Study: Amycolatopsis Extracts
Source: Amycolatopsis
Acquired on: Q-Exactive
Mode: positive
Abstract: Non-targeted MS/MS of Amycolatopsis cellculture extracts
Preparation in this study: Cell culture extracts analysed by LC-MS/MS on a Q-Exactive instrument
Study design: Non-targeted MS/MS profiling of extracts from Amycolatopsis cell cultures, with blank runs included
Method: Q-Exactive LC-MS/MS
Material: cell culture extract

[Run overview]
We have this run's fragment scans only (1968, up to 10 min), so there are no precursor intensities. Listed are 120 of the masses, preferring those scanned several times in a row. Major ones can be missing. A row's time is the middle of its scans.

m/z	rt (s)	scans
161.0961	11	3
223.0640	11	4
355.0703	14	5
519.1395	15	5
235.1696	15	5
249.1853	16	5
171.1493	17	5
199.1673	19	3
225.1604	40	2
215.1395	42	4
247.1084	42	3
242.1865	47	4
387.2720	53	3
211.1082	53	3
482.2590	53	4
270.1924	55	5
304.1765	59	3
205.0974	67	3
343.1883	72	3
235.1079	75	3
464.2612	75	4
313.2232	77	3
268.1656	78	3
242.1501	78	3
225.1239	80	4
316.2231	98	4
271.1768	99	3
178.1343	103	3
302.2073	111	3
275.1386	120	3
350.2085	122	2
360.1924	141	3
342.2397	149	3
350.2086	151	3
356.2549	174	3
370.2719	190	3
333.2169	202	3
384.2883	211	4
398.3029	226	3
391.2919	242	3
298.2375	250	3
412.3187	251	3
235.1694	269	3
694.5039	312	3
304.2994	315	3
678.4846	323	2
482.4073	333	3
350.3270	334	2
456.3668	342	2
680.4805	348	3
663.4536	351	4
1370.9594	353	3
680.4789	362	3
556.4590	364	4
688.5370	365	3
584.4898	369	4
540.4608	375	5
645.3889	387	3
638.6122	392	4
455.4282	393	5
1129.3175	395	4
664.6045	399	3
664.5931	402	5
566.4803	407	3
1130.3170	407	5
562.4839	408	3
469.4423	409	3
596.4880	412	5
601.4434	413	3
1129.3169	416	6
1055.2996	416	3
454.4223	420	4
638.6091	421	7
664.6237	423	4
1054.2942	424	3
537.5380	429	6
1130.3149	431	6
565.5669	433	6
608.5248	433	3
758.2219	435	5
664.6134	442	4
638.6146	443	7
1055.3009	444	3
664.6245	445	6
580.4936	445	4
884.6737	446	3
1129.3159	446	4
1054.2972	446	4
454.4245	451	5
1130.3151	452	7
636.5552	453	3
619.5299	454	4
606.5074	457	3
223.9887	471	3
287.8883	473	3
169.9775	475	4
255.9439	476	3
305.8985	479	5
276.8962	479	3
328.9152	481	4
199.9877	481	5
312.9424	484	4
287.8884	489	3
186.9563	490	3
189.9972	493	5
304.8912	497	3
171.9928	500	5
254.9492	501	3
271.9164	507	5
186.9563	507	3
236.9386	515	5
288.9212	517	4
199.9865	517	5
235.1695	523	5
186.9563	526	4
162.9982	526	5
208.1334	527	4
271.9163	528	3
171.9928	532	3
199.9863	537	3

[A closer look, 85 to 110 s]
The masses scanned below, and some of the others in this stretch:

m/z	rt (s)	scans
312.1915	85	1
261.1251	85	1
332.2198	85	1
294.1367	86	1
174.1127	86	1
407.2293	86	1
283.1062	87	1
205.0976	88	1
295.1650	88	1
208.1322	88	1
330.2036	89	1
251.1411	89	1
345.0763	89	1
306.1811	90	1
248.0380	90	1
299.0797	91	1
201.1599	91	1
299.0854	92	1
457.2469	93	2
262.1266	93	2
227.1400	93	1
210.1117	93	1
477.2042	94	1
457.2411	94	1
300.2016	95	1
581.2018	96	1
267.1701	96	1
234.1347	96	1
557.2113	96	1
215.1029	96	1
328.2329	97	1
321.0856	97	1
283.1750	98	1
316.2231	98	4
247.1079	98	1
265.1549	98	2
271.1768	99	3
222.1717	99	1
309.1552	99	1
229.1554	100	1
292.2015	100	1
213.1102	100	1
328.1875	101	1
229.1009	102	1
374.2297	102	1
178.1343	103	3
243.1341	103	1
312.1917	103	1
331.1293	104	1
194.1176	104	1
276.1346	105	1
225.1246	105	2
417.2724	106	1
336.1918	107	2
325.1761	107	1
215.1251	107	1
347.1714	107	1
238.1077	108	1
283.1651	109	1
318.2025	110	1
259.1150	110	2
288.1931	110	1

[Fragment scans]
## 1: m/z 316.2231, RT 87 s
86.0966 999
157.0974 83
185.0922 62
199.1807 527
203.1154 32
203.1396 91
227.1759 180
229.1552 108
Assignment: C15H30N3O4+; most likely C15H29N3O4 as [M+H]+. No structure assigned. Class: Polypeptides.
Candidates for C15H29N3O4 [M+H]+, with the chance of each: Ile-Ile-Ala, CCC(C)C(N)C(=O)NC(C(=O)NC(C)C(=O)O)C(C)CC: 9%; Leu-Leu-Ala, CC(C)CC(N)C(=O)NC(CC(C)C)C(=O)NC(C)C(=O)O: 6%; Ile-Leu-Ala, CCC(C)C(N)C(=O)NC(CC(C)C)C(=O)NC(C)C(=O)O: 6%; Leu-Ile-Ala, CCC(C)C(NC(=O)C(N)CC(C)C)C(=O)NC(C)C(=O)O: 5%; not listed: 74%
Fragment ions: 86.0966: C5H12N+; 157.0974: C7H13N2O2+; 185.0922: C8H13N2O3+; 199.1807: C11H23N2O+; 203.1396: C9H19N2O3+; 227.1759: C12H23N2O2+ (loss of C3H7NO2); 229.1552: C11H21N2O3+ (loss of C4H9NO)

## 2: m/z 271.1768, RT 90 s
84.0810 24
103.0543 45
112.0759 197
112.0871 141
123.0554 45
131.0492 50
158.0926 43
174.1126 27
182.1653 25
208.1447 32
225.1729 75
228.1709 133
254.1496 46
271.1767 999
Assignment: Tentative composition C12H23N4O3+.
Fragment ions: 84.0810: C5H10N+; 103.0543: C8H7+; 112.0759: C6H10NO+; 112.0871: C5H10N3+; 123.0554: C6H7N2O+; 131.0492: C9H7O+; 158.0926: C6H12N3O2+; 174.1126: C8H16NO3+ (loss of C4H7N3); 182.1653: C10H20N3+ (loss of C2H3NO3); 208.1447: C11H18N3O+ (loss of CH5NO2); 228.1709: C11H22N3O2+ (loss of HNCO); 254.1496: C12H20N3O3+ (loss of NH3); 271.1767: C12H23N4O3+ (precursor)

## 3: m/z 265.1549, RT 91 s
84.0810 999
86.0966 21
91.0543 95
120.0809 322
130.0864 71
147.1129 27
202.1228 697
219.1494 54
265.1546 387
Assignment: C14H21N2O3+; most likely C14H20N2O3 as [M+H]+. No structure assigned. Class: Carboxylic acids and derivatives.
Candidates for C14H20N2O3 [M+H]+, with the chance of each: 2-amino-6-[(2-phenylacetyl)amino]hexanoic acid, NC(CCCCNC(=O)Cc1ccccc1)C(=O)O (in silico): 21%; not listed: 79%
Fragment ions: 84.0810: C5H10N+; 91.0543: C7H7+; 120.0809: C8H10N+; 130.0864: C6H12NO2+; 202.1228: C13H16NO+ (loss of CH5NO2); 219.1494: C13H19N2O+ (loss of CH2O2); 265.1546: C14H21N2O3+ (precursor)

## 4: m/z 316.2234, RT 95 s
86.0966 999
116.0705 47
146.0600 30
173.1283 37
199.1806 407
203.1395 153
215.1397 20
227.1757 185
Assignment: C15H30N3O4+; most likely C15H29N3O4 as [M+H]+. No structure assigned. Class: Polypeptides.
Candidates for C15H29N3O4 [M+H]+, with the chance of each: Ile-Ile-Ala, CCC(C)C(N)C(=O)NC(C(=O)NC(C)C(=O)O)C(C)CC: 9%; Leu-Leu-Ala, CC(C)CC(N)C(=O)NC(CC(C)C)C(=O)NC(C)C(=O)O: 6%; Ile-Leu-Ala, CCC(C)C(N)C(=O)NC(CC(C)C)C(=O)NC(C)C(=O)O: 6%; Leu-Ile-Ala, CCC(C)C(NC(=O)C(N)CC(C)C)C(=O)NC(C)C(=O)O: 5%; not listed: 74%
Fragment ions: 86.0966: C5H12N+; 116.0705: C5H10NO2+; 199.1806: C11H23N2O+; 203.1395: C9H19N2O3+; 227.1757: C12H23N2O2+ (loss of C3H7NO2)

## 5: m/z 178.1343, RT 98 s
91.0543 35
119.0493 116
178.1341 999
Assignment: Tentative composition C10H16N3+. This scan alone may not settle the call.

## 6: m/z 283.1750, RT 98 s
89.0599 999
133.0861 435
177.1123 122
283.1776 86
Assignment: Best structure, with high confidence: Hexaethylene glycol, OCCOCCOCCOCCOCCOCCO (C12H26O7, [M+H]+). Class: Organooxygen compounds.
Candidates for C12H26O7 [M+H]+, with the chance of each: Hexaethylene glycol, OCCOCCOCCOCCOCCOCCO: 93%; not listed: 7%
Fragment ions: 89.0599: C4H9O2+ (*CCOCCO); 133.0861: C6H13O3+ (*CCOCCOCCO); 177.1123: C8H17O4+ (*CCOCCOCCOCCO); 283.1776: C12H27O7+ (precursor)

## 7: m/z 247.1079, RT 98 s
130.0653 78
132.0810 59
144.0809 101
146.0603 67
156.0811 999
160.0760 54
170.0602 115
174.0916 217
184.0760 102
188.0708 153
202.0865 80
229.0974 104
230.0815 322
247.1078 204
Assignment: C13H15N2O3+; most likely C13H14N2O3 as [M+H]+. No structure assigned.
Candidates for C13H14N2O3 [M+H]+, with the chance of each: O=C(O)C1Cc2c([nH]c3ccccc23)C(CO)N1: 43%; 2-amino-5-(1H-indol-3-yl)-4-oxopentanoic acid, NC(CC(=O)Cc1c[nH]c2ccccc12)C(=O)O: 4%; not listed: 53%
Fragment ions: 130.0653: C9H8N+; 132.0810: C9H10N+; 144.0809: C10H10N+; 146.0603: C9H8NO+; 156.0811: C11H10N+ (loss of C2H5NO3); 160.0760: C10H10NO+ (loss of C3H5NO2); 170.0602: C11H8NO+ (loss of C2H7NO2); 174.0916: C11H12NO+ (loss of C2H3NO2); 184.0760: C12H10NO+ (loss of CH5NO2); 188.0708: C11H10NO2+ (loss of C2H5NO); 202.0865: C12H12NO2+ (loss of CH3NO); 229.0974: C13H13N2O2+ (loss of H2O); 230.0815: C13H12NO3+ (loss of NH3); 247.1078: C13H15N2O3+ (precursor)

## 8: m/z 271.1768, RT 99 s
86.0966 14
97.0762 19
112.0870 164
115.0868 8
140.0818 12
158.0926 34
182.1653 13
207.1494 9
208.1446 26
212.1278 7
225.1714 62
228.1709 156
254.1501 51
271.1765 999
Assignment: C12H23N4O3+; most likely C12H22N4O3 as [M+H]+. No structure assigned. Class: Carboxylic acids and derivatives.
Fragment ions: 86.0966: C5H12N+; 97.0762: C5H9N2+; 112.0870: C5H10N3+; 115.0868: C5H11N2O+; 140.0818: C6H10N3O+; 158.0926: C6H12N3O2+; 182.1653: C10H20N3+ (loss of C2H3NO3); 208.1446: C11H18N3O+ (loss of CH5NO2); 212.1278: C11H18NO3+ (loss of CH5N3); 225.1714: C11H21N4O+ (loss of CH2O2); 228.1709: C11H22N3O2+ (loss of HNCO); 254.1501: C12H20N3O3+ (loss of NH3); 271.1765: C12H23N4O3+ (precursor)

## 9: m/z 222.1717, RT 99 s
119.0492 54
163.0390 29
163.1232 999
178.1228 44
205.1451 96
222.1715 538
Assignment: C11H20N5+; most likely C11H19N5 as [M+H]+. No structure assigned.
Fragment ions: 163.1232: C10H15N2+ (loss of CH5N3); 205.1451: C11H17N4+ (loss of NH3); 222.1715: C11H20N5+ (precursor)

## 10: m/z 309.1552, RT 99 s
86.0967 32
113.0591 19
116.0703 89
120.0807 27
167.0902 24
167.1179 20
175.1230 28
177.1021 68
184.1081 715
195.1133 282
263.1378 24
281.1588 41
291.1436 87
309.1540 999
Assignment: Losses from the precursor: H2O to 291.1436. Tentative formulas, best first: C14H21N4O4+ 0.77. The first would be C14H20N4O4 as [M+H]+. If C14H21N4O4+: fragments: 195.1133 C10H15N2O2+, 184.1081 C8H14N3O2+, 177.1021 C10H13N2O+, 116.0703 C5H10NO2+, 86.0967 C5H12N+. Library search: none.

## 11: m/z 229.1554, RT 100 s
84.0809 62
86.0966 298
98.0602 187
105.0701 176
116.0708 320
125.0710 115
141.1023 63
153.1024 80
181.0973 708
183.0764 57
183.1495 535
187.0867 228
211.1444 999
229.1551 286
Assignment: C11H21N2O3+; most likely C11H20N2O3 as [M+H]+. No structure assigned.
Candidates for C11H20N2O3 [M+H]+, with the chance of each: CC(C)CC1NC(=O)C(CCCO)NC1=O (in silico): 9%; 5S-hydroxynorvaline-S-Ile, CCC(C)C1NC(=O)C(CCCO)NC1=O: 4%; not listed: 87%
Fragment ions: 84.0809: C5H10N+; 86.0966: C5H12N+; 98.0602: C5H8NO+; 105.0701: C8H9+; 116.0708: C5H10NO2+; 125.0710: C6H9N2O+; 141.1023: C7H13N2O+ (loss of C4H8O2); 153.1024: C8H13N2O+ (loss of C3H8O2); 181.0973: C9H13N2O2+; 183.1495: C10H19N2O+ (loss of CH2O2); 211.1444: C11H19N2O2+ (loss of H2O); 229.1551: C11H21N2O3+ (precursor)

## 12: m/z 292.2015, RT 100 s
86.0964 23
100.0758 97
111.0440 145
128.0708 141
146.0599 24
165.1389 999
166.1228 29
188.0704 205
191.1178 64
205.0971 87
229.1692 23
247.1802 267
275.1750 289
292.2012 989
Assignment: Tentative composition C16H26N3O2+.
Fragment ions: 100.0758: C5H10NO+; 111.0440: C6H7O2+; 128.0708: C6H10NO2+; 165.1389: C10H17N2+; 191.1178: C11H15N2O+; 205.0971: C11H13N2O2+ (loss of C5H13N); 247.1802: C15H23N2O+ (loss of CH3NO); 275.1750: C16H23N2O2+ (loss of NH3); 292.2012: C16H26N3O2+ (precursor)

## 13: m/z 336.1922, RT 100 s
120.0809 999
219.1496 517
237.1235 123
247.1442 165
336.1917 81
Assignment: [M+H]+ of C17H25N3O4; a weak lead is Phe-Val-Ala, CC(NC(=O)C(NC(=O)C(N)Cc1ccccc1)C(C)C)C(=O)O or something close to it.
Candidates for C17H25N3O4 [M+H]+, with the chance of each: Phe-Val-Ala, CC(NC(=O)C(NC(=O)C(N)Cc1ccccc1)C(C)C)C(=O)O: 38%; not listed: 62%
Fragment ions: 120.0809: C8H10N+; 219.1496: C13H19N2O+; 237.1235: C12H17N2O3+ (loss of C5H9NO); 247.1442: C14H19N2O2+ (loss of C3H7NO2); 336.1917: C17H26N3O4+ (precursor)

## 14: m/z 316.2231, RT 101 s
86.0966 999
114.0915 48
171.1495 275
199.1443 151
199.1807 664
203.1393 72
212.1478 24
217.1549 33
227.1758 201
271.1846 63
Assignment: C15H30N3O4+; most likely C15H29N3O4 as [M+H]+. No structure assigned.
Candidates for C15H29N3O4 [M+H]+, with the chance of each: Leu-Leu-Ala, CC(C)CC(N)C(=O)NC(CC(C)C)C(=O)NC(C)C(=O)O: 13%; Leu-Ile-Ala, CCC(C)C(NC(=O)C(N)CC(C)C)C(=O)NC(C)C(=O)O: 6%; Ile-Leu-Ala, CCC(C)C(N)C(=O)NC(CC(C)C)C(=O)NC(C)C(=O)O: 5%; Ile-Ile-Ala, CCC(C)C(N)C(=O)NC(C(=O)NC(C)C(=O)O)C(C)CC: 4%; not listed: 72%
Fragment ions: 86.0966: C5H12N+; 114.0915: C6H12NO+; 171.1495: C9H19N2O+; 199.1443: C10H19N2O2+; 199.1807: C11H23N2O+; 203.1393: C9H19N2O3+; 227.1758: C12H23N2O2+ (loss of C3H7NO2)

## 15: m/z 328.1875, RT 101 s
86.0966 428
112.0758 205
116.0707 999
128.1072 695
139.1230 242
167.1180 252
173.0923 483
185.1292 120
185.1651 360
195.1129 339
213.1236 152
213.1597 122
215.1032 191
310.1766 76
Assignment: C15H26N3O5+; most likely C15H25N3O5 as [M+H]+. No structure assigned.
Fragment ions: 86.0966: C5H12N+; 112.0758: C6H10NO+; 116.0707: C5H10NO2+; 128.1072: C7H14NO+; 139.1230: C8H15N2+; 167.1180: C9H15N2O+; 173.0923: C7H13N2O3+; 185.1292: C9H17N2O2+; 185.1651: C10H21N2O+; 195.1129: C10H15N2O2+; 213.1236: C10H17N2O3+; 213.1597: C11H21N2O2+; 215.1032: C9H15N2O4+; 310.1766: C15H24N3O4+ (loss of H2O)

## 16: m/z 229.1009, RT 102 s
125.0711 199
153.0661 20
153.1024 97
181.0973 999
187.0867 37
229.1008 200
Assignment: Composition C10H17N2O2S+; not identified further.
Fragment ions: 125.0711: C6H9N2O+; 153.1024: C8H13N2O+ (loss of C2H4OS); 181.0973: C9H13N2O2+ (loss of CH4S); 229.1008: C10H17N2O2S+ (precursor)

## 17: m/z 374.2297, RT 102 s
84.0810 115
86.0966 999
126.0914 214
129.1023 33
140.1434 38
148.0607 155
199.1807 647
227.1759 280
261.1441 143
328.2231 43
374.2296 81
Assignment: [M+H]+ of C17H31N3O6; a weak lead is Ile-Ile-Glu, CCC(C)C(N)C(=O)NC(C(=O)NC(CCC(=O)O)C(=O)O)C(C)CC or something close to it.
Candidates for C17H31N3O6 [M+H]+, with the chance of each: Ile-Ile-Glu, CCC(C)C(N)C(=O)NC(C(=O)NC(CCC(=O)O)C(=O)O)C(C)CC: 16%; Leu-Leu-Glu, CC(C)CC(N)C(=O)NC(CC(C)C)C(=O)NC(CCC(=O)O)C(=O)O: 10%; Ile-Leu-Glu, CCC(C)C(N)C(=O)NC(CC(C)C)C(=O)NC(CCC(=O)O)C(=O)O: 7%; Leu-Ile-Glu, CCC(C)C(NC(=O)C(N)CC(C)C)C(=O)NC(CCC(=O)O)C(=O)O: 5%; not listed: 62%
Fragment ions: 84.0810: C5H10N+; 86.0966: C5H12N+; 126.0914: C7H12NO+; 148.0607: C5H10NO4+; 199.1807: C11H23N2O+; 227.1759: C12H23N2O2+; 261.1441: C11H21N2O5+; 328.2231: C16H30N3O4+ (loss of CH2O2); 374.2296: C17H32N3O6+ (precursor)

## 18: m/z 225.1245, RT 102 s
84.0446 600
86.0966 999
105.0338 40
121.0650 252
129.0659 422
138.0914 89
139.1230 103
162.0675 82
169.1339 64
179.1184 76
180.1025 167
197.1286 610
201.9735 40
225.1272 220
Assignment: Composition C11H17N2O3+; not identified further.
Candidates, with the chance of each: Pyroglutamylleucine, CC(C)CC(NC(=O)C1CCC(=O)N1)C(=O)O as [M+H-H2O]+: 14%; CC(C)CC1NC(=O)C(CCC(=O)O)NC1=O as [M+H-H2O]+: 13%; CC(C)CC1NC(=O)C2CC(=O)CN2C1=O as [M+H]+ (in silico): 3%; not listed: 70%
Fragment ions: 84.0446: C4H6NO+; 86.0966: C5H12N+; 105.0338: C7H5O+; 121.0650: C8H9O+; 129.0659: C5H9N2O2+ (loss of C6H8O); 138.0914: C8H12NO+ (loss of C3H5NO2); 139.1230: C8H15N2+ (loss of C3H2O3); 169.1339: C9H17N2O+ (loss of C2O2); 179.1184: C10H15N2O+ (loss of CH2O2); 180.1025: C10H14NO2+ (loss of CH3NO); 197.1286: C10H17N2O2+ (loss of CO)

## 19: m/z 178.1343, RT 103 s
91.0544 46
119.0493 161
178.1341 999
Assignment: Tentative composition C10H16N3+.

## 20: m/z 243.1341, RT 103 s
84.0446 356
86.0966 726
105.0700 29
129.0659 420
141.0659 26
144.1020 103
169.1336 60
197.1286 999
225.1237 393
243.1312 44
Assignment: C11H19N2O4+; most likely C11H18N2O4 as [M+H]+. No structure assigned. Class: Carboxylic acids and derivatives.
Candidates for C11H18N2O4 [M+H]+, with the chance of each: 3-(5-butan-2-yl-3,6-dioxopiperazin-2-yl)propanoic acid, CCC(C)C1NC(=O)C(CCC(=O)O)NC1=O: 7%; PyroglutamylIsoleucine, CCC(C)C(NC(=O)C1CCC(=O)N1)C(=O)O: 6%; Pyroglutamylleucine, CC(C)CC(NC(=O)C1CCC(=O)N1)C(=O)O: 5%; not listed: 82%
Fragment ions: 84.0446: C4H6NO+; 86.0966: C5H12N+; 129.0659: C5H9N2O2+; 144.1020: C7H14NO2+ (loss of C4H5NO2); 169.1336: C9H17N2O+ (loss of C2H2O3); 197.1286: C10H17N2O2+ (loss of CH2O2); 225.1237: C11H17N2O3+ (loss of H2O)

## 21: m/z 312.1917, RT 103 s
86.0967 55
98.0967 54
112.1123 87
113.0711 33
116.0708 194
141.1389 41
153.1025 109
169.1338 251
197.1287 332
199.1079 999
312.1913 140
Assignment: C15H26N3O4+; most likely C15H25N3O4 as [M+H]+. No structure assigned. Class: Carboxylic acids and derivatives.
Candidates for C15H25N3O4 [M+H]+, with the chance of each: CC(C)CC1NC(C)N(CC(=O)N2CCCC2C(=O)O)C1=O (in silico): 14%; CC=C(NC(=O)C(N)CC(C)C)C(=O)N1CCCC1C(=O)O (in silico): 3%; not listed: 83%
Fragment ions: 86.0967: C5H12N+; 98.0967: C6H12N+; 112.1123: C7H14N+; 116.0708: C5H10NO2+; 141.1389: C8H17N2+; 153.1025: C8H13N2O+; 169.1338: C9H17N2O+; 197.1287: C10H17N2O2+; 199.1079: C9H15N2O3+; 312.1913: C15H26N3O4+ (precursor)

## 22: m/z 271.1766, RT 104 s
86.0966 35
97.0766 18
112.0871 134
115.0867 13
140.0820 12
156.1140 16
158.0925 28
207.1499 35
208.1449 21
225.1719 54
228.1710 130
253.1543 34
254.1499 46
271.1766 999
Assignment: C12H23N4O3+; most likely C12H22N4O3 as [M+H]+. No structure assigned. Class: Carboxylic acids and derivatives.
Fragment ions: 86.0966: C5H12N+; 97.0766: C5H9N2+; 112.0871: C5H10N3+; 115.0867: C5H11N2O+; 140.0820: C6H10N3O+; 156.1140: C7H14N3O+; 158.0925: C6H12N3O2+; 208.1449: C11H18N3O+ (loss of CH5NO2); 225.1719: C11H21N4O+ (loss of CH2O2); 228.1710: C11H22N3O2+ (loss of HNCO); 254.1499: C12H20N3O3+ (loss of NH3); 271.1766: C12H23N4O3+ (precursor)

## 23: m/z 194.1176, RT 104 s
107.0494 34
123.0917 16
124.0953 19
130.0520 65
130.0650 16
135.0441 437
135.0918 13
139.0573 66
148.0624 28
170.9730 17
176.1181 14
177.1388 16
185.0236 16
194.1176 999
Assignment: Composition C11H16NO2+; not identified further. This scan alone may not settle the call.
Fragment ions: 107.0494: C7H7O+ (loss of C4H9NO); 135.0441: C8H7O2+ (loss of C3H9N); 194.1176: C11H16NO2+ (precursor)

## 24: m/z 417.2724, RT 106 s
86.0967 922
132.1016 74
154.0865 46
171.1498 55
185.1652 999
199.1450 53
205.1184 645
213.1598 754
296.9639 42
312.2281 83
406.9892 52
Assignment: C19H37N4O6+; most likely C19H36N4O6 as [M+H]+. No structure assigned. Class: Polypeptides.
Fragment ions: 86.0967: C5H12N+; 132.1016: C6H14NO2+; 154.0865: C8H12NO2+; 171.1498: C9H19N2O+; 185.1652: C10H21N2O+; 199.1450: C10H19N2O2+; 205.1184: C8H17N2O4+; 213.1598: C11H21N2O2+; 312.2281: C16H30N3O3+

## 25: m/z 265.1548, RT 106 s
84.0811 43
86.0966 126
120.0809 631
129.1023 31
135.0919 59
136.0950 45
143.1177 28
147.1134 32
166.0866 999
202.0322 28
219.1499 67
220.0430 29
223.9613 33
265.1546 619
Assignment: C14H21N2O3+; most likely C14H20N2O3 as [M+H]+. No structure assigned. Class: Carboxylic acids and derivatives.
Fragment ions: 84.0811: C5H10N+; 86.0966: C5H12N+; 120.0809: C8H10N+; 135.0919: C8H11N2+; 166.0866: C9H12NO2+ (loss of C5H9NO); 219.1499: C13H19N2O+ (loss of CH2O2); 265.1546: C14H21N2O3+ (precursor)

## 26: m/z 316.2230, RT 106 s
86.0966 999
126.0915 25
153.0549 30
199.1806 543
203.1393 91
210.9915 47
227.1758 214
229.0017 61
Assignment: C15H30N3O4+; most likely C15H29N3O4 as [M+H]+. No structure assigned. Class: Polypeptides.
Candidates for C15H29N3O4 [M+H]+, with the chance of each: Ile-Ile-Ala, CCC(C)C(N)C(=O)NC(C(=O)NC(C)C(=O)O)C(C)CC: 9%; Leu-Leu-Ala, CC(C)CC(N)C(=O)NC(CC(C)C)C(=O)NC(C)C(=O)O: 6%; Ile-Leu-Ala, CCC(C)C(N)C(=O)NC(CC(C)C)C(=O)NC(C)C(=O)O: 6%; Leu-Ile-Ala, CCC(C)C(NC(=O)C(N)CC(C)C)C(=O)NC(C)C(=O)O: 5%; not listed: 74%
Fragment ions: 86.0966: C5H12N+; 199.1806: C11H23N2O+; 203.1393: C9H19N2O3+; 227.1758: C12H23N2O2+ (loss of C3H7NO2)

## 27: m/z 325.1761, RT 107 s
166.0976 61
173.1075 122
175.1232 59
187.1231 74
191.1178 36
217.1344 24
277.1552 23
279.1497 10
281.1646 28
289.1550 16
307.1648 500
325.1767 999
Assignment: C16H25N2O5+; most likely C16H24N2O5 as [M+H]+. No structure assigned.
Fragment ions: 173.1075: C11H13N2+; 175.1232: C11H15N2+; 187.1231: C12H15N2+; 191.1178: C11H15N2O+; 217.1344: C13H17N2O+; 277.1552: C15H21N2O3+ (loss of CH4O2); 307.1648: C16H23N2O4+ (loss of H2O); 325.1767: C16H25N2O5+ (precursor)

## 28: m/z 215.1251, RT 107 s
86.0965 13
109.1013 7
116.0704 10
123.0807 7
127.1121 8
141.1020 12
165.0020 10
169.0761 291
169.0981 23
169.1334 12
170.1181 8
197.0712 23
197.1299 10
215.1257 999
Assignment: Tentative composition C9H20NaO4+. This ion alone may not settle the call.

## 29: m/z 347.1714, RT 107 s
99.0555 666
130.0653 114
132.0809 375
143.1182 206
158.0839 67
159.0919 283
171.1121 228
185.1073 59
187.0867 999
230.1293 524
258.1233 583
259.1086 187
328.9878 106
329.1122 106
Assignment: [M+H]+ of C17H22N4O4; probably CC(N)C(=O)NC(Cc1c[nH]c2ccccc12)C(=O)NC(C)C(=O)O or a near isomer.
Fragment ions: 99.0555: C4H7N2O+; 130.0653: C9H8N+; 132.0809: C9H10N+; 143.1182: C7H15N2O+; 159.0919: C10H11N2+; 171.1121: C8H15N2O2+; 185.1073: C12H13N2+; 187.0867: C11H11N2O+; 230.1293: C13H16N3O+; 258.1233: C14H16N3O2+ (loss of C3H7NO2); 259.1086: C14H15N2O3+ (loss of C3H8N2O)

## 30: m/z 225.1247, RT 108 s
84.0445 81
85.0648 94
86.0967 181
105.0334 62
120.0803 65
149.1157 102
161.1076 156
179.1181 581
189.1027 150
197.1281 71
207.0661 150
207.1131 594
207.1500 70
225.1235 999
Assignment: Composition C11H17N2O3+; not identified further.
Fragment ions: 84.0445: C4H6NO+; 85.0648: C5H9O+; 86.0967: C5H12N+; 105.0334: C7H5O+; 120.0803: C8H10N+; 161.1076: C10H13N2+ (loss of CH2O2 + H2O); 179.1181: C10H15N2O+ (loss of CH2O2); 189.1027: C11H13N2O+ (loss of 2 H2O); 197.1281: C10H17N2O2+ (loss of CO); 207.1131: C11H15N2O2+ (loss of H2O); 225.1235: C11H17N2O3+ (precursor)

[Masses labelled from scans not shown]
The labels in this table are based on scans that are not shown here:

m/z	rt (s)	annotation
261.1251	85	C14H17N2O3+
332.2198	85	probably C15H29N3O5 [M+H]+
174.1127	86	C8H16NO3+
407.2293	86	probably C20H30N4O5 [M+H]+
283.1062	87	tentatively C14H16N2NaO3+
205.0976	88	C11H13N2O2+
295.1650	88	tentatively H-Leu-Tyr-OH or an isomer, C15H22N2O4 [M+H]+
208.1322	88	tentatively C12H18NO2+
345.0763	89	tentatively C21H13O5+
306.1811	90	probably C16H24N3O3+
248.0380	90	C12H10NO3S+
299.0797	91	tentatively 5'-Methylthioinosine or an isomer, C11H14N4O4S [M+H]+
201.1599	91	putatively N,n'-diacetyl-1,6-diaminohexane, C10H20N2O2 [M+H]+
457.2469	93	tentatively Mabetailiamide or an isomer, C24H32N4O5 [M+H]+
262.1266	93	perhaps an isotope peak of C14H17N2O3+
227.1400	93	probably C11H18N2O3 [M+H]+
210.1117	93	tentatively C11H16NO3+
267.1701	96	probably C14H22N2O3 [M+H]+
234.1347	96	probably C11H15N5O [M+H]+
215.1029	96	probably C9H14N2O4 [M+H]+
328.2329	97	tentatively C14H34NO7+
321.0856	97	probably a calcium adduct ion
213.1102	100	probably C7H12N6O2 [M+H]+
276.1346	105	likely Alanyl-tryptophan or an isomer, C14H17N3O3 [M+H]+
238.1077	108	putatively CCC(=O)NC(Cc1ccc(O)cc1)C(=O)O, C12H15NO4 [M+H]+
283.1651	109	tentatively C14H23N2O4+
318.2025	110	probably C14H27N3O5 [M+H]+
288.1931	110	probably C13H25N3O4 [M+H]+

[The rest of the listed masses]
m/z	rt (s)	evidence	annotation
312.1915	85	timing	probably [M+NH4]+ of the molecule that gives 295.1650 (tentatively H-Leu-Tyr-OH or an isomer)
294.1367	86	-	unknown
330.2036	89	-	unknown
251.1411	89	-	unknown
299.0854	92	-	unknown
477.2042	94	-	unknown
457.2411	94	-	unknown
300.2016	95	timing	probably [M+NH4]+ of the molecule that gives 283.1750 (Hexaethylene glycol), usually a lab contaminant
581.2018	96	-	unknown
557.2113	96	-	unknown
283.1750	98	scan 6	Hexaethylene glycol, C12H26O7 [M+H]+, usually a lab contaminant
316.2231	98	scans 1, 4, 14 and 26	probably C15H29N3O4 [M+H]+
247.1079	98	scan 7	probably C13H14N2O3 [M+H]+
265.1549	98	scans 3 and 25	probably C14H20N2O3 [M+H]+
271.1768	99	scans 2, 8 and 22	probably C12H22N4O3 [M+H]+
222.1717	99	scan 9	probably C11H19N5 [M+H]+
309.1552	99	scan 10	unknown
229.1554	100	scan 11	probably C11H20N2O3 [M+H]+
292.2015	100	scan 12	tentatively C16H26N3O2+
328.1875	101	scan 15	probably C15H25N3O5 [M+H]+
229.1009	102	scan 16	C10H17N2O2S+
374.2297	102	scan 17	tentatively Ile-Ile-Glu or an isomer, C17H31N3O6 [M+H]+
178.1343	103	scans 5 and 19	tentatively C10H16N3+
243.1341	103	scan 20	probably C11H18N2O4 [M+H]+
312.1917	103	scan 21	probably C15H25N3O4 [M+H]+
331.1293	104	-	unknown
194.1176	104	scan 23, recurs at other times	probably C11H16NO2+ (perhaps background, or a peak's tail)
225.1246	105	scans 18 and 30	C11H17N2O3+
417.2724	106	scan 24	probably C19H36N4O6 [M+H]+
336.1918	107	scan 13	tentatively Phe-Val-Ala or an isomer, C17H25N3O4 [M+H]+
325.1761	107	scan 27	probably C16H24N2O5 [M+H]+
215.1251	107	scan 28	tentatively C9H20NaO4+
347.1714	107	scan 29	likely CC(N)C(=O)NC(Cc1c[nH]c2ccccc12)C(=O)NC(C)C(=O)O or an isomer, C17H22N4O4 [M+H]+
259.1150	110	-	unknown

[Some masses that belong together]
- At 88 s, 2 masses probably come from one molecule, tentatively H-Leu-Tyr-OH or an isomer (C15H22N2O4): 295.1650 [M+H]+ and 312.1915 [M+NH4]+.
- At 98 s, 2 masses probably come from one molecule, Hexaethylene glycol (C12H26O7), usually a lab contaminant: 283.1750 [M+H]+ and 300.2016 [M+NH4]+.